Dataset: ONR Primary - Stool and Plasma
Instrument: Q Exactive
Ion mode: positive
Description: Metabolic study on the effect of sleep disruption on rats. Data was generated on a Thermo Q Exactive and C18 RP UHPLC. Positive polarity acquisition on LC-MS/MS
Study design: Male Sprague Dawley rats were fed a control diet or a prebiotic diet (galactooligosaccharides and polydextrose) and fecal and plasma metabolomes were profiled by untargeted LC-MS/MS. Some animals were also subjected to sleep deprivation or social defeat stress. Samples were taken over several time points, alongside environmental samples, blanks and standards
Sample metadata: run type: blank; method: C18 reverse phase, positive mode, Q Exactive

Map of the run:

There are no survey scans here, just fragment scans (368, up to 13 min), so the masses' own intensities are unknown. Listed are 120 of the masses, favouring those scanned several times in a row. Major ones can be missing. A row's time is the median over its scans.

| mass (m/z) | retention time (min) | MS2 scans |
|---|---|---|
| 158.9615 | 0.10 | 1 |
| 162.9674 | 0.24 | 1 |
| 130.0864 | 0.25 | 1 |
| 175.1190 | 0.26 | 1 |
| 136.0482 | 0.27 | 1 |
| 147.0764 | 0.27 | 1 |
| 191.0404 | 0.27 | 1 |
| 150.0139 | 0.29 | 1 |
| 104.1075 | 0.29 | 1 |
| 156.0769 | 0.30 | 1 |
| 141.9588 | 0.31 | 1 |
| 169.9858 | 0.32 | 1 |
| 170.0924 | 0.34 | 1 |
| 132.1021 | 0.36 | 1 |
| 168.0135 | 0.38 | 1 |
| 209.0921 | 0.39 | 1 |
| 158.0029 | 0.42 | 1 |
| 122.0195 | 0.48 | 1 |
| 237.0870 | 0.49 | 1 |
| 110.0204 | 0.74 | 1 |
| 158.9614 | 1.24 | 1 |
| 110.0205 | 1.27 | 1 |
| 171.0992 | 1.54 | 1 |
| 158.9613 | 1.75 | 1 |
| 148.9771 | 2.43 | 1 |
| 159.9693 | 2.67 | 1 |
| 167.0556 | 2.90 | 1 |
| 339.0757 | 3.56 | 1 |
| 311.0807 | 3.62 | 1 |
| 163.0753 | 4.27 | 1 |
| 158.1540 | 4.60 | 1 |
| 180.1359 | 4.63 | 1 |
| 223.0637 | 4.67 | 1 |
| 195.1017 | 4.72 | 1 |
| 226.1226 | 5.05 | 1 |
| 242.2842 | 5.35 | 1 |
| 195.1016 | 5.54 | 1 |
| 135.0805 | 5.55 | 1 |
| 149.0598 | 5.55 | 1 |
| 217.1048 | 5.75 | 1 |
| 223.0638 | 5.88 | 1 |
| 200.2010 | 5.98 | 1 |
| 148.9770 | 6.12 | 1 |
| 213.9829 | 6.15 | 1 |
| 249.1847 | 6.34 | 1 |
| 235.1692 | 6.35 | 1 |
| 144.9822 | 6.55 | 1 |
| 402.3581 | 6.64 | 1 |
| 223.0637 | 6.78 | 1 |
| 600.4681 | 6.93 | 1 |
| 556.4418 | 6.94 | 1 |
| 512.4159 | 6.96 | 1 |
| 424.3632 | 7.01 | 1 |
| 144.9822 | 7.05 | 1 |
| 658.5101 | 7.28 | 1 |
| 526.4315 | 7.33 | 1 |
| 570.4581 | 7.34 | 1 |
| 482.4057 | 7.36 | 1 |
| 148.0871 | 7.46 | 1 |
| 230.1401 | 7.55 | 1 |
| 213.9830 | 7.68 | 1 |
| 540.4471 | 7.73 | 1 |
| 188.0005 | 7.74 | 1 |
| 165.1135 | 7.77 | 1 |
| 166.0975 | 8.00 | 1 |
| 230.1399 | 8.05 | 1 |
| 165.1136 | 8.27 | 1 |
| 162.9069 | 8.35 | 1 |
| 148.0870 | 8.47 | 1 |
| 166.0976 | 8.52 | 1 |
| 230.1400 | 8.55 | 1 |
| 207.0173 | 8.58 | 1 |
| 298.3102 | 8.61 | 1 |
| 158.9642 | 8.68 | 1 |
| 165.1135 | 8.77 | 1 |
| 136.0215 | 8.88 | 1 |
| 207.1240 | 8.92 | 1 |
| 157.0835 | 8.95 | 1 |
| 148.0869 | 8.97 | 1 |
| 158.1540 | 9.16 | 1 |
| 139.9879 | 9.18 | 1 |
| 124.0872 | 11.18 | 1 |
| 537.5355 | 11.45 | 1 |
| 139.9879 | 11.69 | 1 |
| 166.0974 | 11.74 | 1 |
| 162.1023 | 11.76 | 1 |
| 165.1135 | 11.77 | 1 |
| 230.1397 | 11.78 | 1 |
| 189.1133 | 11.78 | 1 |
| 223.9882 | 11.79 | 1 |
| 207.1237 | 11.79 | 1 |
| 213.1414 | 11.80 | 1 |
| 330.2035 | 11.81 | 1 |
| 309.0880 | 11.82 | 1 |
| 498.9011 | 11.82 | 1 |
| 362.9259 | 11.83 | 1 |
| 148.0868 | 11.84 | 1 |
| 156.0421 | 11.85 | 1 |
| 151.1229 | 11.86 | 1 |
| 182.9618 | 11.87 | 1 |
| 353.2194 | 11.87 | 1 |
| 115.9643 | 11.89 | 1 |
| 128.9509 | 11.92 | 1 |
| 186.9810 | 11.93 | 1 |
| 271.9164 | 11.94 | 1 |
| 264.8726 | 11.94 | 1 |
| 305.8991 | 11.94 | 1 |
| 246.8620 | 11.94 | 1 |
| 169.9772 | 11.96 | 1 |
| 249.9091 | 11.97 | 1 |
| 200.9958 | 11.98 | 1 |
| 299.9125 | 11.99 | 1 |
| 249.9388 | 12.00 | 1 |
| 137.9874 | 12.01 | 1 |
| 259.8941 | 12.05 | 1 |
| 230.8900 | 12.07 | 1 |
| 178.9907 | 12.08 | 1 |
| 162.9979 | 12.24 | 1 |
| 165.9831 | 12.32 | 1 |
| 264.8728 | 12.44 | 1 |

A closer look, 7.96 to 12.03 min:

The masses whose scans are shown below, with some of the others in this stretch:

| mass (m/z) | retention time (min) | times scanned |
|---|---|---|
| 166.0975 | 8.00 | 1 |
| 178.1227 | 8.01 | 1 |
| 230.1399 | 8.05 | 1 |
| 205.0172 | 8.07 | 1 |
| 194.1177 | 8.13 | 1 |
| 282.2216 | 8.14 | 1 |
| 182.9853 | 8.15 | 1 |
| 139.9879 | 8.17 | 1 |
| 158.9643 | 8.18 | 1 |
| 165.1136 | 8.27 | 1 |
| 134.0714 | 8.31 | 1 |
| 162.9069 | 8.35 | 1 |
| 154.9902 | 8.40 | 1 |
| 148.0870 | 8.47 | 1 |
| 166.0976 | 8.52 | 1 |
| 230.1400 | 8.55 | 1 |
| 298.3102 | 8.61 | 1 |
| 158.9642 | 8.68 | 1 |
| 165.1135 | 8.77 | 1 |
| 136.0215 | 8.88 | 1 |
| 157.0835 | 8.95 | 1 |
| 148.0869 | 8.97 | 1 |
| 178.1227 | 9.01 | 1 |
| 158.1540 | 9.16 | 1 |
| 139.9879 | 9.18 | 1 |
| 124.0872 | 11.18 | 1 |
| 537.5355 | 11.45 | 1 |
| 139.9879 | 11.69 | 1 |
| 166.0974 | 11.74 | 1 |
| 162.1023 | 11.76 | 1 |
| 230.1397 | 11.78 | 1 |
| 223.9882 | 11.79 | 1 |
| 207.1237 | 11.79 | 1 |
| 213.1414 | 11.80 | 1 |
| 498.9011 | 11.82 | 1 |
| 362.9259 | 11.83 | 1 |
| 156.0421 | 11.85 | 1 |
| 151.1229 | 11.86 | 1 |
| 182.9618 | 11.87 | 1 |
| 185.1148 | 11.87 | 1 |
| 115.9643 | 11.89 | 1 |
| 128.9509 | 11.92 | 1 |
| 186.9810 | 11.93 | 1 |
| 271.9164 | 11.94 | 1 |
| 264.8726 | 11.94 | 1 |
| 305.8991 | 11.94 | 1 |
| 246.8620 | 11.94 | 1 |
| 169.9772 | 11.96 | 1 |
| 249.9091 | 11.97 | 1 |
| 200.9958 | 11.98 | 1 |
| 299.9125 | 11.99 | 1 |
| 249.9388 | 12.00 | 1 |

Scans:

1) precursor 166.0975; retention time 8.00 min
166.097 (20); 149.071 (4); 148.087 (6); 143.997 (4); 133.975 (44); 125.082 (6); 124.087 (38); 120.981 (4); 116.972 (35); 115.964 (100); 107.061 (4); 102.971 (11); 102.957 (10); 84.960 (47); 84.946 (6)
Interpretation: Tentative composition C8H12N3O+. This scan alone may not settle the call. Much of the strong signal is not assigned to this ion.

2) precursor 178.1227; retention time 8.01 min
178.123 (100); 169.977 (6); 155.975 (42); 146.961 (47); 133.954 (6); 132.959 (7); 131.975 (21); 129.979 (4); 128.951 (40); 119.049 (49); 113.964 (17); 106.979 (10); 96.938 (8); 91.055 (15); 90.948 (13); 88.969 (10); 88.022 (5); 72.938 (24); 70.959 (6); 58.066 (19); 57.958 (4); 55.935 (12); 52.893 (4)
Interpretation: The ion is C11H16NO+. Much of the strong signal is not assigned to this ion.

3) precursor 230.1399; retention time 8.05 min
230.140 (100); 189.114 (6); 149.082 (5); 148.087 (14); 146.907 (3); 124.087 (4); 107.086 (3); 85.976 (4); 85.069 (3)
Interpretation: The ion is C12H16N5+. This scan alone may not settle the call.
Peak assignments: m/z 230.140 C12H16N5+ precursor; m/z 189.114 C10H13N4+; m/z 149.082 C7H9N4+; m/z 148.087 C8H10N3+; m/z 124.087 C6H10N3+; m/z 107.086 C8H11+

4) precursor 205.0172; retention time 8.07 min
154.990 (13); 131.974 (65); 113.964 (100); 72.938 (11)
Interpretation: Reads as inorganic or metal-containing ion.

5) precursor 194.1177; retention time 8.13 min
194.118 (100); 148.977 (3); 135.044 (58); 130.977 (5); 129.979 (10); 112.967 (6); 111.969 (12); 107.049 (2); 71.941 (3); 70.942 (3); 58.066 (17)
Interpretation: Tentatively (4-carboxyphenyl)methyl-trimethylazanium, C[N+](C)(C)Cc1ccc(C(=O)O)cc1 (C11H16NO2, [M]+).
Structure candidates for C11H16NO2 [M]+, most likely first: (4-carboxyphenyl)methyl-trimethylazanium, C[N+](C)(C)Cc1ccc(C(=O)O)cc1: 0.52; not listed: 0.48
Peak assignments: m/z 194.118 C11H16NO2+ precursor; m/z 135.044 C8H7O2+; m/z 107.049 C7H7O+; m/z 58.066 C3H8N+

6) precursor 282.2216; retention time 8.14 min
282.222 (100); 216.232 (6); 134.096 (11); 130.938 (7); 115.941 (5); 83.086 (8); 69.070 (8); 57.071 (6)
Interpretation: Likely formula C20H27N ([M+H]+, ion C20H28N+).
Structure candidates for C20H27N [M+H]+, most likely first: DBDPA, CC(C)(C)c1ccc(Nc2ccc(C(C)(C)C)cc2)cc1: 0.14; N-(2-tert-butylcyclohexyl)naphthalen-1-amine, CC(C)(C)C1CCCCC1Nc1cccc2ccccc12: 0.03; not listed: 0.83
Peak assignments: m/z 282.222 C20H28N+ precursor; m/z 134.096 C9H12N+; m/z 83.086 C6H11+; m/z 69.070 C5H9+; m/z 57.071 C4H9+

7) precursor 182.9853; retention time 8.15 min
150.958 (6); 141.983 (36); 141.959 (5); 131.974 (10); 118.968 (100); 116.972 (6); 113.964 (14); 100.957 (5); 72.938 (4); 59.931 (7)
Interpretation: Reads as inorganic or metal-containing ion.

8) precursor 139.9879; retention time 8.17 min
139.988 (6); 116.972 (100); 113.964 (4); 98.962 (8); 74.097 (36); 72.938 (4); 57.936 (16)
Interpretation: Reads as inorganic or metal-containing ion. This scan alone may not settle the call.

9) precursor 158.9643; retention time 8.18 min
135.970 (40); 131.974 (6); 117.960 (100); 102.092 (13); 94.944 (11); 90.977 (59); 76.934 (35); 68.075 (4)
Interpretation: Reads as salt cluster ion.

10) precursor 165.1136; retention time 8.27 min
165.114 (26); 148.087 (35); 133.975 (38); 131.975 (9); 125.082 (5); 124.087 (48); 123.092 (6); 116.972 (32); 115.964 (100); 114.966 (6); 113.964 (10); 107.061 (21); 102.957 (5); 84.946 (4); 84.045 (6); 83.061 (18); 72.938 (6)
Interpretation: Tentative composition C8H13N4+. Much of the strong signal is not assigned to this ion.

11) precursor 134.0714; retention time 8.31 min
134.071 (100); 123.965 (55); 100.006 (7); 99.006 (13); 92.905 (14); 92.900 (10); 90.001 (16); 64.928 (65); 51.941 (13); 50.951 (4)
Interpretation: The ion is C7H8N3+. This scan alone may not settle the call. Much of the strong signal is not assigned to this ion.

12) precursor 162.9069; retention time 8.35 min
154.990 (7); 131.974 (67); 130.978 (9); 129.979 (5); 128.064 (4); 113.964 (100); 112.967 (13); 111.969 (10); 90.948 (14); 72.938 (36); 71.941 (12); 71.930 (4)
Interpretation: Reads as inorganic or metal-containing ion.

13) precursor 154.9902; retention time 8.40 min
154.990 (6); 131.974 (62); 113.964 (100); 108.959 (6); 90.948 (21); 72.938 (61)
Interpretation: Reads as inorganic or metal-containing ion.

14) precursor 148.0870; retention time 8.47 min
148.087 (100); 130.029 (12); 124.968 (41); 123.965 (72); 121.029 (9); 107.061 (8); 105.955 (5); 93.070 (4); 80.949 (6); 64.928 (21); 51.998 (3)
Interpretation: Tentative composition C8H10N3+. Much of the strong signal is not assigned to this ion.

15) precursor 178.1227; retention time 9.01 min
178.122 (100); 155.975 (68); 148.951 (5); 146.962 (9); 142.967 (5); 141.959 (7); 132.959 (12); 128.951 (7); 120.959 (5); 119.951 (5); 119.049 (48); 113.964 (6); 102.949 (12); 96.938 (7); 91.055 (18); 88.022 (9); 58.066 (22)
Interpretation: The ion is C11H16NO+.

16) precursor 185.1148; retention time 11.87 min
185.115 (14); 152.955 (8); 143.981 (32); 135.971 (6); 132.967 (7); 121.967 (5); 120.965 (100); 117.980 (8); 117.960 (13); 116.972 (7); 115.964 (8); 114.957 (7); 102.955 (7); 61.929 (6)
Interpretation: Reads as inorganic or metal-containing ion.

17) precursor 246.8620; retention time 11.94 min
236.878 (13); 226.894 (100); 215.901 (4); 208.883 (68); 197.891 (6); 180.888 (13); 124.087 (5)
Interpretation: Reads as inorganic or metal-containing ion.

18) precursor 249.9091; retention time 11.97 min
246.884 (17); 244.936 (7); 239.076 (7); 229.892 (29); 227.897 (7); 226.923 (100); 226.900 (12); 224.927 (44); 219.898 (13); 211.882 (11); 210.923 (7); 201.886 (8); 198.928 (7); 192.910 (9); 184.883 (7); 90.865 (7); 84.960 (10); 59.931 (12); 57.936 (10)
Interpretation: Reads as inorganic or metal-containing ion.

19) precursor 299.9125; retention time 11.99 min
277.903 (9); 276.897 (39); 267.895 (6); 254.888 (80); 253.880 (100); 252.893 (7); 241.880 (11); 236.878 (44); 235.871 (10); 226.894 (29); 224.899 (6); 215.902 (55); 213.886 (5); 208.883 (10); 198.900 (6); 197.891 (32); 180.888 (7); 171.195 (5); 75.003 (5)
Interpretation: Reads as inorganic or metal-containing ion.

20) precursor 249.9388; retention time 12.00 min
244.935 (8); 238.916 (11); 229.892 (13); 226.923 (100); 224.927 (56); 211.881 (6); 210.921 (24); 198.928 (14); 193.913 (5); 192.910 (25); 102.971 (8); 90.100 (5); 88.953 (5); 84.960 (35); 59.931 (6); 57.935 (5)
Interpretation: Reads as inorganic or metal-containing ion.

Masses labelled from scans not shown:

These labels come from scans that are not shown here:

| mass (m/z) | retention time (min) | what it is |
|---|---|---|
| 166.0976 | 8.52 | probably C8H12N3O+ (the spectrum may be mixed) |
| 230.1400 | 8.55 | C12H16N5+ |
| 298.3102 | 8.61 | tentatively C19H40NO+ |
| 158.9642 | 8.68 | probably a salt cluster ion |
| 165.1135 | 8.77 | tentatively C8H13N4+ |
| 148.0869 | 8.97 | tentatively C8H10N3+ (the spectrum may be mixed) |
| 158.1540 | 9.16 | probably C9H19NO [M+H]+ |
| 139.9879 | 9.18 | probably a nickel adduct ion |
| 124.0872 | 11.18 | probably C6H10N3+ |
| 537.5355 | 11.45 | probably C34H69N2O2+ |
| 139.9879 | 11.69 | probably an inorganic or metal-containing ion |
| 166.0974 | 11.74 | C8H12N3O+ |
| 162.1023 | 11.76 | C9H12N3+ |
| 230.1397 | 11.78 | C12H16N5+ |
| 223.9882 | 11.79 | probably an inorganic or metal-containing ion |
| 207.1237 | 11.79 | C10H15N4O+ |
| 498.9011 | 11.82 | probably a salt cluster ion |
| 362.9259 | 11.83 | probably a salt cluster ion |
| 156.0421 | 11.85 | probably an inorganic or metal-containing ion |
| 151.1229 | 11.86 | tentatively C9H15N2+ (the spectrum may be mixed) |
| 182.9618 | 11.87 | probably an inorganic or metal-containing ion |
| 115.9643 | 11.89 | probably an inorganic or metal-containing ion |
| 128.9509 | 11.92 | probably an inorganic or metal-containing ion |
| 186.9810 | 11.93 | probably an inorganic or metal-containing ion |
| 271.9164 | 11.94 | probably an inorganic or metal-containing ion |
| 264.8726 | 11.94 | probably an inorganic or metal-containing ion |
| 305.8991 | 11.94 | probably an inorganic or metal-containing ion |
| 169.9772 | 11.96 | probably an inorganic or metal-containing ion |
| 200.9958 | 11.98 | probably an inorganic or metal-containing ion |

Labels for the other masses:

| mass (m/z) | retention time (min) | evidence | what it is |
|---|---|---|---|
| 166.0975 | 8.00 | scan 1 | tentatively C8H12N3O+ (the spectrum may be mixed) |
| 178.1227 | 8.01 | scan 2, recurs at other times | probably C11H16NO+ (the spectrum may be mixed) (perhaps background, or a peak's tail) |
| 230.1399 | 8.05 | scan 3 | probably C12H16N5+ |
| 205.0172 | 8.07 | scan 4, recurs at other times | probably an inorganic or metal-containing ion (perhaps background, or a peak's tail) |
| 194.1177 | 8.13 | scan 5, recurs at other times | tentatively (4-carboxyphenyl)methyl-trimethylazanium, C11H16NO2 [M]+, usually a lab contaminant (perhaps background, or a peak's tail) |
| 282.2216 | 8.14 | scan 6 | probably C20H27N [M+H]+ |
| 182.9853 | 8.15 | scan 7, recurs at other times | probably an inorganic or metal-containing ion (perhaps background, or a peak's tail) |
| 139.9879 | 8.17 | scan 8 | probably an inorganic or metal-containing ion |
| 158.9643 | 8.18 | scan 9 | probably a salt cluster ion |
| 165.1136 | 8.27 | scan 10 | tentatively C8H13N4+ (the spectrum may be mixed) |
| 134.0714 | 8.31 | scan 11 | probably C7H8N3+ (the spectrum may be mixed) |
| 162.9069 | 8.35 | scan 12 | probably an inorganic or metal-containing ion |
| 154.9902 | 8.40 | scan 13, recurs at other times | probably an inorganic or metal-containing ion (perhaps background, or a peak's tail) |
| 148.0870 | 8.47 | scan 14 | tentatively C8H10N3+ (the spectrum may be mixed) |
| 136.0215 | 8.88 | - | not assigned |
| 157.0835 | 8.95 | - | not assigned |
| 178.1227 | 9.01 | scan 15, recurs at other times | probably C11H16NO+ (perhaps background, or a peak's tail) |
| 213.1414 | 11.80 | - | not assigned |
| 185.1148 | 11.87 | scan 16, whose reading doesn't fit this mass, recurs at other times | not assigned (perhaps background, or a peak's tail) |
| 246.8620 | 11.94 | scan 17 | probably an inorganic or metal-containing ion |
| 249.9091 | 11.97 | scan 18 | probably an inorganic or metal-containing ion |
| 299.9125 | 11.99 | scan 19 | probably an inorganic or metal-containing ion |
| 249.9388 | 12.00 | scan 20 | probably an inorganic or metal-containing ion |